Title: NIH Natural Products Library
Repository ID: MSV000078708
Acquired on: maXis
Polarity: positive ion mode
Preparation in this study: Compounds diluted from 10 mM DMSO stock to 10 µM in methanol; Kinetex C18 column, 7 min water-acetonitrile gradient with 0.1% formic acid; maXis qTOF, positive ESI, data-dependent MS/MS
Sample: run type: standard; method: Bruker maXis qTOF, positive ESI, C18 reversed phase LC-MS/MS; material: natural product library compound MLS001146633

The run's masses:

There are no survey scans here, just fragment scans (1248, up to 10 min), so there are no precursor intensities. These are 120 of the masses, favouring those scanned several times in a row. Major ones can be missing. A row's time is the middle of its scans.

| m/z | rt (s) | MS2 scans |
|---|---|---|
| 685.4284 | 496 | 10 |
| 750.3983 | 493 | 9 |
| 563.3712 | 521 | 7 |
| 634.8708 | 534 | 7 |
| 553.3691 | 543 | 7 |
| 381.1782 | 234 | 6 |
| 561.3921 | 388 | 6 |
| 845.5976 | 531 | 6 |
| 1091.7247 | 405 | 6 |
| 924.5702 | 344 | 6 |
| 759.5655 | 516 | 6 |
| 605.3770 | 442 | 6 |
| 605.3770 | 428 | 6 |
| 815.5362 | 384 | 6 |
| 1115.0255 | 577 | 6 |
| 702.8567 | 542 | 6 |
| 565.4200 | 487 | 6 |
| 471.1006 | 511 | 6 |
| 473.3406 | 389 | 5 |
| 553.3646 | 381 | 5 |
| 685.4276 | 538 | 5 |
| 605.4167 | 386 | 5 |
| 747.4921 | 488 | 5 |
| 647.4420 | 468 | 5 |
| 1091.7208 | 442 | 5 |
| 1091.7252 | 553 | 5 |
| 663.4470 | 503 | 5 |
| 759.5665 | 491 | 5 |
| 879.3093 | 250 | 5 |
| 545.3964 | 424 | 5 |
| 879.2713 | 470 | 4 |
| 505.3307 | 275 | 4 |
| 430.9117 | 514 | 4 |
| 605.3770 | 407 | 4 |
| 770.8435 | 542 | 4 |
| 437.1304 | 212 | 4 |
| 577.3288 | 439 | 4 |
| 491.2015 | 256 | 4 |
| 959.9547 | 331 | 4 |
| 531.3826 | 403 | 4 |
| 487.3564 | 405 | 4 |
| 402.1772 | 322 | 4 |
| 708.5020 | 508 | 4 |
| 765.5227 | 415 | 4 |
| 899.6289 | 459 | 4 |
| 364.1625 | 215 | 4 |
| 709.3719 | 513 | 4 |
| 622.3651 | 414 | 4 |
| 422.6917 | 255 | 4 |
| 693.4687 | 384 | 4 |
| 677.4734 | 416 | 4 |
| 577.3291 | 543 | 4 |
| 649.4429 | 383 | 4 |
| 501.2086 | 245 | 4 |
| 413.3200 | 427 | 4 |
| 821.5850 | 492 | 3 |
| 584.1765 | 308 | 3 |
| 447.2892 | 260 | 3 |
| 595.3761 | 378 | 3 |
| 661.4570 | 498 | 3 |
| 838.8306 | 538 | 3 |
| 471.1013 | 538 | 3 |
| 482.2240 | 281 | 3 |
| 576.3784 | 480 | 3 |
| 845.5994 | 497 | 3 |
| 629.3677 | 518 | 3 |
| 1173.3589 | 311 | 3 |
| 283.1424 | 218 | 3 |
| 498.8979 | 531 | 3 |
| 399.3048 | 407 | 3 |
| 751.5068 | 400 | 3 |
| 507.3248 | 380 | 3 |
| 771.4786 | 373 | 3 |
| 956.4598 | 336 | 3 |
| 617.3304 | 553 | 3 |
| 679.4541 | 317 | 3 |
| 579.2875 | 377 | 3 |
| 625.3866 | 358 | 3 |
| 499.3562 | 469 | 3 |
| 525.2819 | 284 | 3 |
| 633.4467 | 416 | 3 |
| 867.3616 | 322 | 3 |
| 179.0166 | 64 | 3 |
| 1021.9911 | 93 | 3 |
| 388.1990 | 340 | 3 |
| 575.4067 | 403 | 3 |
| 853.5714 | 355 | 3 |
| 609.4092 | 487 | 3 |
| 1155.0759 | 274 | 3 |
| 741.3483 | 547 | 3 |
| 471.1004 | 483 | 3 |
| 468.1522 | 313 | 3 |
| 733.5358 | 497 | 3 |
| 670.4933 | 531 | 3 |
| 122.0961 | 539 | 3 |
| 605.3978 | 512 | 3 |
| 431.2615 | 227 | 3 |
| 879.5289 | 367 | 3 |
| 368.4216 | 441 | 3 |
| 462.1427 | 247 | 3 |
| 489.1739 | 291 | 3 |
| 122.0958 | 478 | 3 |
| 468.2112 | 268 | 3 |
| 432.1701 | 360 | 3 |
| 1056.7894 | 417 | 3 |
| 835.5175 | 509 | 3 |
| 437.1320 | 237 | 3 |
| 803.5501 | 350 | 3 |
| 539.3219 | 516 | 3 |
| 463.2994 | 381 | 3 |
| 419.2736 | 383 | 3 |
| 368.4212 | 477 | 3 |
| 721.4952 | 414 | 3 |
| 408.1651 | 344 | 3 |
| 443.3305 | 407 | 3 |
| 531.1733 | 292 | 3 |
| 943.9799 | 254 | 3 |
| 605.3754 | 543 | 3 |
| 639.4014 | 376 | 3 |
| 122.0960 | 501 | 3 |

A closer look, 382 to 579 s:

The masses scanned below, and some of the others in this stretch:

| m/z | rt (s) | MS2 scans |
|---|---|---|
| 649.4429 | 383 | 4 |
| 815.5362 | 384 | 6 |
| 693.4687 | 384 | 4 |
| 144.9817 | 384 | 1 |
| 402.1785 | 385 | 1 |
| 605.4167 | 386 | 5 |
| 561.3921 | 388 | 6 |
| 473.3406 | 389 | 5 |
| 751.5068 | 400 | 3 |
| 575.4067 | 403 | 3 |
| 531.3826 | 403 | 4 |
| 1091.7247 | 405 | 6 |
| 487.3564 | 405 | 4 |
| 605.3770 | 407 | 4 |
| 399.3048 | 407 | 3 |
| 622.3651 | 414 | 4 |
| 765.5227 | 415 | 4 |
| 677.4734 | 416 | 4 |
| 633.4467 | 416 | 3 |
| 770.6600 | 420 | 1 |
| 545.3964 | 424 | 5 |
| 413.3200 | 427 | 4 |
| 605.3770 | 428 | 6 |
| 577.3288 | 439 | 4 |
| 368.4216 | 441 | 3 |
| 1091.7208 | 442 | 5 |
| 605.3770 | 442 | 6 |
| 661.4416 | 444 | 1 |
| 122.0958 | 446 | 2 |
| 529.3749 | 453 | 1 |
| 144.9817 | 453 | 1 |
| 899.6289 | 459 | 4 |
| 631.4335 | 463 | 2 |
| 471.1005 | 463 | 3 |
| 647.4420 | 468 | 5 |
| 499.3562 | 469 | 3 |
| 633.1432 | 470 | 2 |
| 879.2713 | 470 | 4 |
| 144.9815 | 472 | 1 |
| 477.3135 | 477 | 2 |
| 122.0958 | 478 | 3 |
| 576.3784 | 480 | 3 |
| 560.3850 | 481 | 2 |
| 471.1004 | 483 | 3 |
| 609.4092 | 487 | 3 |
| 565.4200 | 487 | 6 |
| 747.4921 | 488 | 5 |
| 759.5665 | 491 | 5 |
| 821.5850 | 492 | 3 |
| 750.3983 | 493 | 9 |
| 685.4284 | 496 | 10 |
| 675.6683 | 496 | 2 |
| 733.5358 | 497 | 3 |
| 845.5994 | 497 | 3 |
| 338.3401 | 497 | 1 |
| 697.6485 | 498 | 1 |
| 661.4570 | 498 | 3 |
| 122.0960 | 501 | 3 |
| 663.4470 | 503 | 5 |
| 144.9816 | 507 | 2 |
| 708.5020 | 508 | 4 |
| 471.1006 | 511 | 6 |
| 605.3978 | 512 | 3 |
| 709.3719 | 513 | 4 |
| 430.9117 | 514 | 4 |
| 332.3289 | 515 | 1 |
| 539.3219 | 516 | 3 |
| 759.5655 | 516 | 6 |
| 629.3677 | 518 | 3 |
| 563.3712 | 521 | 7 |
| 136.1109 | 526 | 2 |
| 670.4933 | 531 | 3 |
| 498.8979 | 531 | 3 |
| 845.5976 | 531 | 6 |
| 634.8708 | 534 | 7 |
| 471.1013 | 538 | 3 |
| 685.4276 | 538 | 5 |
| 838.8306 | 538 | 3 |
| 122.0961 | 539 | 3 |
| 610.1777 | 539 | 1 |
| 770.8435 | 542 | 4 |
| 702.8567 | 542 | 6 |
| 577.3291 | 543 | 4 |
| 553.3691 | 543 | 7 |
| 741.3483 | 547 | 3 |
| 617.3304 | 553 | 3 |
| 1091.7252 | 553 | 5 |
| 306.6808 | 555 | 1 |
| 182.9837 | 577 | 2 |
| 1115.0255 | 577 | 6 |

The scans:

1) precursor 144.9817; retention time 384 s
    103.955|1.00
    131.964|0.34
Likely inorganic or metal-containing ion. This scan alone may not settle the call. (p = 0.66)

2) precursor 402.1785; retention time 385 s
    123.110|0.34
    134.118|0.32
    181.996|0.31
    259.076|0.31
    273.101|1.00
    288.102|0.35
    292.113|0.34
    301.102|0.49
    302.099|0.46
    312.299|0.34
Assigned product ions: 302.099 C23H12N+, 273.101 C18H13N2O+. [M+H]+ of C24H23N3O3; a weak lead is COc1ccccc1-c1nc(C(=O)NCC2CCCO2)cc2c1[nH]c1ccccc12 or something close to it.

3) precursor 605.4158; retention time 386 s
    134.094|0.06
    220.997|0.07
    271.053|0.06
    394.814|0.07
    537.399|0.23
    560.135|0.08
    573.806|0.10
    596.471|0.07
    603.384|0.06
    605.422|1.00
Ion formula probably C30H62NaO10+. This ion alone may not settle the call.

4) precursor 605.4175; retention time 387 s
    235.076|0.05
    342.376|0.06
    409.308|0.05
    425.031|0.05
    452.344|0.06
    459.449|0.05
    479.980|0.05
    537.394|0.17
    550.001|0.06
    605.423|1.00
Ion formula probably C30H62NaO10+. This ion alone may not settle the call.

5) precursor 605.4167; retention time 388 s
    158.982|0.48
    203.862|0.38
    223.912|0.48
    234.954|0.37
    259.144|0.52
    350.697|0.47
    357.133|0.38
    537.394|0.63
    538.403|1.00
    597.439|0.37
Ion formula probably C30H62NaO10+. This ion alone may not settle the call.

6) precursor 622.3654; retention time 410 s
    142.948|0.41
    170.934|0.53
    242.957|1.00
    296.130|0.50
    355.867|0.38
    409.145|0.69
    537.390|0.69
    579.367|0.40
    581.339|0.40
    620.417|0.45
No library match. Formula: undetermined. Precursor loses HNCO to 579.367.

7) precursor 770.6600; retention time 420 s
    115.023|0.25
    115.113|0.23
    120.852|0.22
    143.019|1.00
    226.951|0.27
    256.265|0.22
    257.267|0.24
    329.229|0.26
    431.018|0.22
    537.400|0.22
Ion formula probably C49H88NO5+. This scan alone may not settle the call. Some main peaks are unassigned, so the spectrum may be mixed.

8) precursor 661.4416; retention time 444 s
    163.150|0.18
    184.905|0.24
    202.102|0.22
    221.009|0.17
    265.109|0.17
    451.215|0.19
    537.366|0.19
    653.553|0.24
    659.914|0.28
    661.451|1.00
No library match. Formula: undetermined. Small ions: 163.150 C12H19+.

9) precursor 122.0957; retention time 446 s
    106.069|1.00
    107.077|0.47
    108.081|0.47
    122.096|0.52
Composition C8H12N+; not identified further. This scan alone may not settle the call. Some main peaks are unassigned, so the spectrum may be mixed.

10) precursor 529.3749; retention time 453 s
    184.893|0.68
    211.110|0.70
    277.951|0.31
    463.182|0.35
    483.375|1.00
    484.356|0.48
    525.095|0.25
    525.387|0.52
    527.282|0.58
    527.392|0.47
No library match. Formula: undetermined. Precursor loses CH3NO to 484.356, CH2O2 to 483.375.

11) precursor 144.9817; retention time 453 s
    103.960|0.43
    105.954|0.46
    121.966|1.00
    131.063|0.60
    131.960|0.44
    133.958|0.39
Likely inorganic or metal-containing ion. (p = 0.80)

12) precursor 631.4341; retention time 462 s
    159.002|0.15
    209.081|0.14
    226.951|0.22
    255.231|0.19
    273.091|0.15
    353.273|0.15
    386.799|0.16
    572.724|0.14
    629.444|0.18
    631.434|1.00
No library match. Formula: undetermined.

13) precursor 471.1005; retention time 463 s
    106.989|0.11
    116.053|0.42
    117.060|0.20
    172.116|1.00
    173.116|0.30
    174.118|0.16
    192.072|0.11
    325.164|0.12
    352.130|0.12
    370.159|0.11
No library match. Formula: undetermined.

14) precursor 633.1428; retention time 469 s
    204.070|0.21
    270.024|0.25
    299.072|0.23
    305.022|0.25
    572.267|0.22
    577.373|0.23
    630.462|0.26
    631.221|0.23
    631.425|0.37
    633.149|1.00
Ion formula probably C27H30NaO16+. This scan alone may not settle the call. Some main peaks are unassigned, so the spectrum may be mixed.

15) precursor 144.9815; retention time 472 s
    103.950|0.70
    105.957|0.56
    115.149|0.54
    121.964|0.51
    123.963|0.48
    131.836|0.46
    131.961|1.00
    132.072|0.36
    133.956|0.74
Ion formula probably C5H2N2NaS+. This scan alone may not settle the call. Some main peaks are unassigned, so the spectrum may be mixed.

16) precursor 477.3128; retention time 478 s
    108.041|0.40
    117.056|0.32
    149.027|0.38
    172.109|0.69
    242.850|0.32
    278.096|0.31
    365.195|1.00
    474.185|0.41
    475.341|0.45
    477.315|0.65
Ion formula probably C26H46NaO6+. This scan alone may not settle the call. Some main peaks are unassigned, so the spectrum may be mixed.

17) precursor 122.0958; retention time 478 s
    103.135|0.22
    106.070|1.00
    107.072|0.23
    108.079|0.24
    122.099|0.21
Composition C8H12N+; not identified further. This scan alone may not settle the call. Some main peaks are unassigned, so the spectrum may be mixed.

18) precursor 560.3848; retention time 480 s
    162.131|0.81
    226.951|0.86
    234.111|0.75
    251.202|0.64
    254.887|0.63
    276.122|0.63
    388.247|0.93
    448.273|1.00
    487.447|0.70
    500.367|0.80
Ion formula probably C31H55NNaO6+. This scan alone may not settle the call. (p = 0.67)

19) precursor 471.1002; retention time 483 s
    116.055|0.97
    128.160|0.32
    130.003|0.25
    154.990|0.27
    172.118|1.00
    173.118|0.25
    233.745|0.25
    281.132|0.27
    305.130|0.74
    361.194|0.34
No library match. Formula: undetermined.

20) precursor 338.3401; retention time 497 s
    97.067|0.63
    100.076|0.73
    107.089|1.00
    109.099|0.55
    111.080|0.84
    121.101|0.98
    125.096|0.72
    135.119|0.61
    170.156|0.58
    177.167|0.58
Assigned ions: 125.096 C8H13O+, 121.101 C9H13+, 111.080 C7H11O+, 100.076 C5H10NO+. Ion formula probably C22H44NO+. Some main peaks are unassigned, so the spectrum may be mixed.

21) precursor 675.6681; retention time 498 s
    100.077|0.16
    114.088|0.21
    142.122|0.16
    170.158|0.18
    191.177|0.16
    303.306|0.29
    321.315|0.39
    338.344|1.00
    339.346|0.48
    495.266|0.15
Ion formula probably C44H87N2O2+. This scan alone may not settle the call. (p = 0.71)

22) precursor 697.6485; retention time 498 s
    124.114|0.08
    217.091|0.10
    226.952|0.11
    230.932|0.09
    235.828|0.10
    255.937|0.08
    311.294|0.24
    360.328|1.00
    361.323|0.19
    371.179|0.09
Ion formula probably C44H86N2NaO2+. This ion alone may not settle the call. (p = 0.79)

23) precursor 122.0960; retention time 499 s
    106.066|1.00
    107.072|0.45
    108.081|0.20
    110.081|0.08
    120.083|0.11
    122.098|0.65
Peaks explained: 108.081 C7H10N+, 106.066 C7H8N+. Tentatively N,N-Dimethylaniline, CN(C)c1ccccc1 (C8H11N, [M+H]+). (p = 0.59). Likely class: Pyridines and derivatives.
Ranked candidates for C8H11N [M+H]+: N,N-Dimethylaniline, CN(C)c1ccccc1, p=0.59; 2,4,6-Trimethylpyridine, Cc1cc(C)nc(C)c1, p=0.05; none of these, p=0.36

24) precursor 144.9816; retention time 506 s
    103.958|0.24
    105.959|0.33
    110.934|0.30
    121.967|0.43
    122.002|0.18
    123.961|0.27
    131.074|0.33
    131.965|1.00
Ion formula probably C5H2N2NaS+. This scan alone may not settle the call. Some main peaks are unassigned, so the spectrum may be mixed.

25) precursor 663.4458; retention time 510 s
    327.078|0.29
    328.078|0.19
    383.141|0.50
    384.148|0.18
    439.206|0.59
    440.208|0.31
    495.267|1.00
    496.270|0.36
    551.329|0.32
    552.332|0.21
Fragments: 551.329 C34H48O4P+, 495.267 C30H40O4P+, 439.206 C26H32O4P+, 383.141 C22H24O4P+. [M+H]+ of C42H63O4P, probably Tris(2,4-di-tert-butylphenyl)phosphate, CC(C)(C)c1ccc(OP(=O)(Oc2ccc(C(C)(C)C)cc2C(C)(C)C)Oc2ccc(C(C)(C)C)cc2C(C)(C)C)c(C(C)(C)C)c1. (p = 0.80). Likely class: Organic phosphoric acids and derivatives.
Ranked candidates for C42H63O4P [M+H]+: Tris(2,4-di-tert-butylphenyl)phosphate, CC(C)(C)c1ccc(OP(=O)(Oc2ccc(C(C)(C)C)cc2C(C)(C)C)Oc2ccc(C(C)(C)C)cc2C(C)(C)C)c(C(C)(C)C)c1, p=0.80; none of these, p=0.20

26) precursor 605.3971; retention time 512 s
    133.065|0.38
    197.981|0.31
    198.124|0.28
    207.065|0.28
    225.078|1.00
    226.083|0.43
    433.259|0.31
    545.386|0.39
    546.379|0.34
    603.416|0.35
Ion formula probably C33H58NaO8+. This scan alone may not settle the call.

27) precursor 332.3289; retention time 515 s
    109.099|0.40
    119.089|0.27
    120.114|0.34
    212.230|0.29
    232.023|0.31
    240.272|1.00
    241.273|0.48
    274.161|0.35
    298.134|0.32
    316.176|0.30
[M]+ of C23H42N; a weak lead is Benzyl-dimethyl-tetradecylammonium, CCCCCCCCCCCCCC[N+](C)(C)Cc1ccccc1 or something close to it. Some main peaks are unassigned, so the spectrum may be mixed.

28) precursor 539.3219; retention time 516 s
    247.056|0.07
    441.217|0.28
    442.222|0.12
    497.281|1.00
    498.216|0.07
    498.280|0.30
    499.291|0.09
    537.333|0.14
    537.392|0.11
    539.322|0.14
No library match. Tentative formulas, best first: C29H47O9+ 0.12. Precursor loses C3H6 to 497.281.

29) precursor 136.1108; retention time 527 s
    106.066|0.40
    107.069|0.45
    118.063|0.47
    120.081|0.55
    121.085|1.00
Assigned ions: 120.081 C8H10N+, 106.066 C7H8N+. Composition C9H14N+; not identified further. Some main peaks are unassigned, so the spectrum may be mixed.

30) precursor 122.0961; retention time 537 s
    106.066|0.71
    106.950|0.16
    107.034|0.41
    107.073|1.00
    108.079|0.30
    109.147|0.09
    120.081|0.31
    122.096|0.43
C8H12N+; most likely C8H11N as [M+H]+. No structure assigned. (p = 0.95).
Ranked candidates for C8H11N [M+H]+: N,N-Dimethylaniline, CN(C)c1ccccc1, p=0.35; 2,4,6-Trimethylpyridine, Cc1cc(C)nc(C)c1, p=0.11; none of these, p=0.54

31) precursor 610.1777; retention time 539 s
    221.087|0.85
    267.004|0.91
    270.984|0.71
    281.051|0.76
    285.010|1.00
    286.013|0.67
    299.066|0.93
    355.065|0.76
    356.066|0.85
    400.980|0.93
Ion formula probably C27H32NO15+. This scan alone may not settle the call. (p = 0.70)

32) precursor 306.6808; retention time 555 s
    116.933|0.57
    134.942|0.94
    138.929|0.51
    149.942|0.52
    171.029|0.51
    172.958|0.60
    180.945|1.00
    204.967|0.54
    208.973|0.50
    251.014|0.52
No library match. Formula: undetermined.

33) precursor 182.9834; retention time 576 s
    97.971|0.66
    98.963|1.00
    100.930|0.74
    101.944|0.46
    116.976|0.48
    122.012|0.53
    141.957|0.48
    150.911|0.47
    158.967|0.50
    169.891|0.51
Likely inorganic or metal-containing ion. This scan alone may not settle the call. (p = 0.77)

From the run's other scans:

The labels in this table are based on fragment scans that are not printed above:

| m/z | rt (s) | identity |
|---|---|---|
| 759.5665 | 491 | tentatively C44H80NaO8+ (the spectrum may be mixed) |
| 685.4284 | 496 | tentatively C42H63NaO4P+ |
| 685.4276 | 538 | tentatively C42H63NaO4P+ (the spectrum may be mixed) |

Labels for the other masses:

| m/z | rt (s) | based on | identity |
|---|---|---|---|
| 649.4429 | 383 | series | probably a PEG-type polymer or detergent, one of a series 44.026 Da apart in neutral mass |
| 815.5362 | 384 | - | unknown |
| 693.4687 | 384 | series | probably a PEG-type polymer or detergent, one of a series 44.026 Da apart in neutral mass |
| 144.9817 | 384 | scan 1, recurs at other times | probably an inorganic or metal-containing ion (perhaps background, or a peak's tail) |
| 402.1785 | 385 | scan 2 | tentatively COc1ccccc1-c1nc(C(=O)NCC2CCCO2)cc2c1[nH]c1ccccc12 or an isomer, C24H23N3O3 [M+H]+ |
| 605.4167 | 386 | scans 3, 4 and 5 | tentatively C30H62NaO10+, in a PEG-type series, so probably a contaminant |
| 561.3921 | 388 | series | probably a PEG-type polymer or detergent, one of a series 44.026 Da apart in neutral mass |
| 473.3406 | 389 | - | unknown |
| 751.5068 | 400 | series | probably a PEG-type polymer or detergent, one of a series 44.026 Da apart in neutral mass |
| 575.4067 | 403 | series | probably a PEG-type polymer or detergent, one of a series 44.026 Da apart in neutral mass |
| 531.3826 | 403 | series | probably a PEG-type polymer or detergent, one of a series 44.026 Da apart in neutral mass |
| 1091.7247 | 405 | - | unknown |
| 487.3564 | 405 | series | probably a PEG-type polymer or detergent, one of a series 44.026 Da apart in neutral mass |
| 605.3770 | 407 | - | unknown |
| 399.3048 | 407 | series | probably a PEG-type polymer or detergent, one of a series 44.026 Da apart in neutral mass |
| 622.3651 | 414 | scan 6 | unknown |
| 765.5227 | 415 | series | probably a PEG-type polymer or detergent, one of a series 44.026 Da apart in neutral mass |
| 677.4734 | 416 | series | probably a PEG-type polymer or detergent, one of a series 44.026 Da apart in neutral mass |
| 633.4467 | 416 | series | probably a PEG-type polymer or detergent, one of a series 44.026 Da apart in neutral mass |
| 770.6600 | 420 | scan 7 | tentatively C49H88NO5+ (the spectrum may be mixed) |
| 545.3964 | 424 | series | probably a PEG-type polymer or detergent, one of a series 44.026 Da apart in neutral mass |
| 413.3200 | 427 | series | probably a PEG-type polymer or detergent, one of a series 44.026 Da apart in neutral mass |
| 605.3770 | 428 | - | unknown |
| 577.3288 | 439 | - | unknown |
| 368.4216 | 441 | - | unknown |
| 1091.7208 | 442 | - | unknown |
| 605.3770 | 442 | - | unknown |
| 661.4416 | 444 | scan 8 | unknown |
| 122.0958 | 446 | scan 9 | probably C8H12N+ (the spectrum may be mixed) |
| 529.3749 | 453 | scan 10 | unknown |
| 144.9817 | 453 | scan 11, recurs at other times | probably an inorganic or metal-containing ion (perhaps background, or a peak's tail) |
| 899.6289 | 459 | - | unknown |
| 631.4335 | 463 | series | probably a PEG-type polymer or detergent, one of a series 44.026 Da apart in neutral mass |
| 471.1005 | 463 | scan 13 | unknown |
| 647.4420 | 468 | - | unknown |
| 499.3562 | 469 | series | probably a PEG-type polymer or detergent, one of a series 44.026 Da apart in neutral mass |
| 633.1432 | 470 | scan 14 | tentatively C27H30NaO16+ (the spectrum may be mixed) |
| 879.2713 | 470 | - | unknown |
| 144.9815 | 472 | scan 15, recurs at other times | tentatively C5H2N2NaS+ (the spectrum may be mixed) (perhaps background, or a peak's tail) |
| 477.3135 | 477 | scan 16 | tentatively C26H46NaO6+ (the spectrum may be mixed) |
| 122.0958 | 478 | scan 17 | probably C8H12N+ (the spectrum may be mixed) |
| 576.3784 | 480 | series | probably a PEG-type polymer or detergent, one of a series 44.026 Da apart in neutral mass |
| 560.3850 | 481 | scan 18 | tentatively C31H55NNaO6+ |
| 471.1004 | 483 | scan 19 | unknown |
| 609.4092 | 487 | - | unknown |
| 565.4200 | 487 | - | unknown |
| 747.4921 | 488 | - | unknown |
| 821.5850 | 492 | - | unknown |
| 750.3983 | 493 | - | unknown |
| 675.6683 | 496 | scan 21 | tentatively C44H87N2O2+ |
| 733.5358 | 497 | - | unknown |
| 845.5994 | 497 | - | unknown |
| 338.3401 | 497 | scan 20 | tentatively C22H44NO+ (the spectrum may be mixed) |
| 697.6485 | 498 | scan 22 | tentatively C44H86N2NaO2+ |
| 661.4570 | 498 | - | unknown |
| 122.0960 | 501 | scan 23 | tentatively N,N-Dimethylaniline, C8H11N [M+H]+, usually a lab contaminant |
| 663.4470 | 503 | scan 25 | likely Tris(2,4-di-tert-butylphenyl)phosphate, C42H63O4P [M+H]+, usually a lab contaminant |
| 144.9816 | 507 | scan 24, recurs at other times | tentatively C5H2N2NaS+ (the spectrum may be mixed) (perhaps background, or a peak's tail) |
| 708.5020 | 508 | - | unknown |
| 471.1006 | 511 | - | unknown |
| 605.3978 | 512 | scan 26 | tentatively C33H58NaO8+ |
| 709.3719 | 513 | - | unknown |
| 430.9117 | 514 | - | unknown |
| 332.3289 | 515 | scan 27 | tentatively Benzyl-dimethyl-tetradecylammonium or an isomer, C23H42N [M]+ (the spectrum may be mixed), usually a lab contaminant |
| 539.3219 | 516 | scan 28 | unknown |
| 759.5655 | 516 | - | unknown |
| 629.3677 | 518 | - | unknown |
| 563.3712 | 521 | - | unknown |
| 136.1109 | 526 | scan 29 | probably C9H14N+ (the spectrum may be mixed) |
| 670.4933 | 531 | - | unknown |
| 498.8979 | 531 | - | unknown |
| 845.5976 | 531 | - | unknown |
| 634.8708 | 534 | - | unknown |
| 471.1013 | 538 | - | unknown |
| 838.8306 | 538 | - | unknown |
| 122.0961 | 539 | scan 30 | probably C8H11N [M+H]+ |
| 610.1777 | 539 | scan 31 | tentatively C27H32NO15+ |
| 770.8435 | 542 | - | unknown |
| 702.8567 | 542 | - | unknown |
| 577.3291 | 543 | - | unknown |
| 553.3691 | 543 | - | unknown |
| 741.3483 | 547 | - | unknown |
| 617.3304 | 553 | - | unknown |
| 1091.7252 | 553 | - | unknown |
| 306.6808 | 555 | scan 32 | unknown |
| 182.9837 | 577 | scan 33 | probably an inorganic or metal-containing ion |
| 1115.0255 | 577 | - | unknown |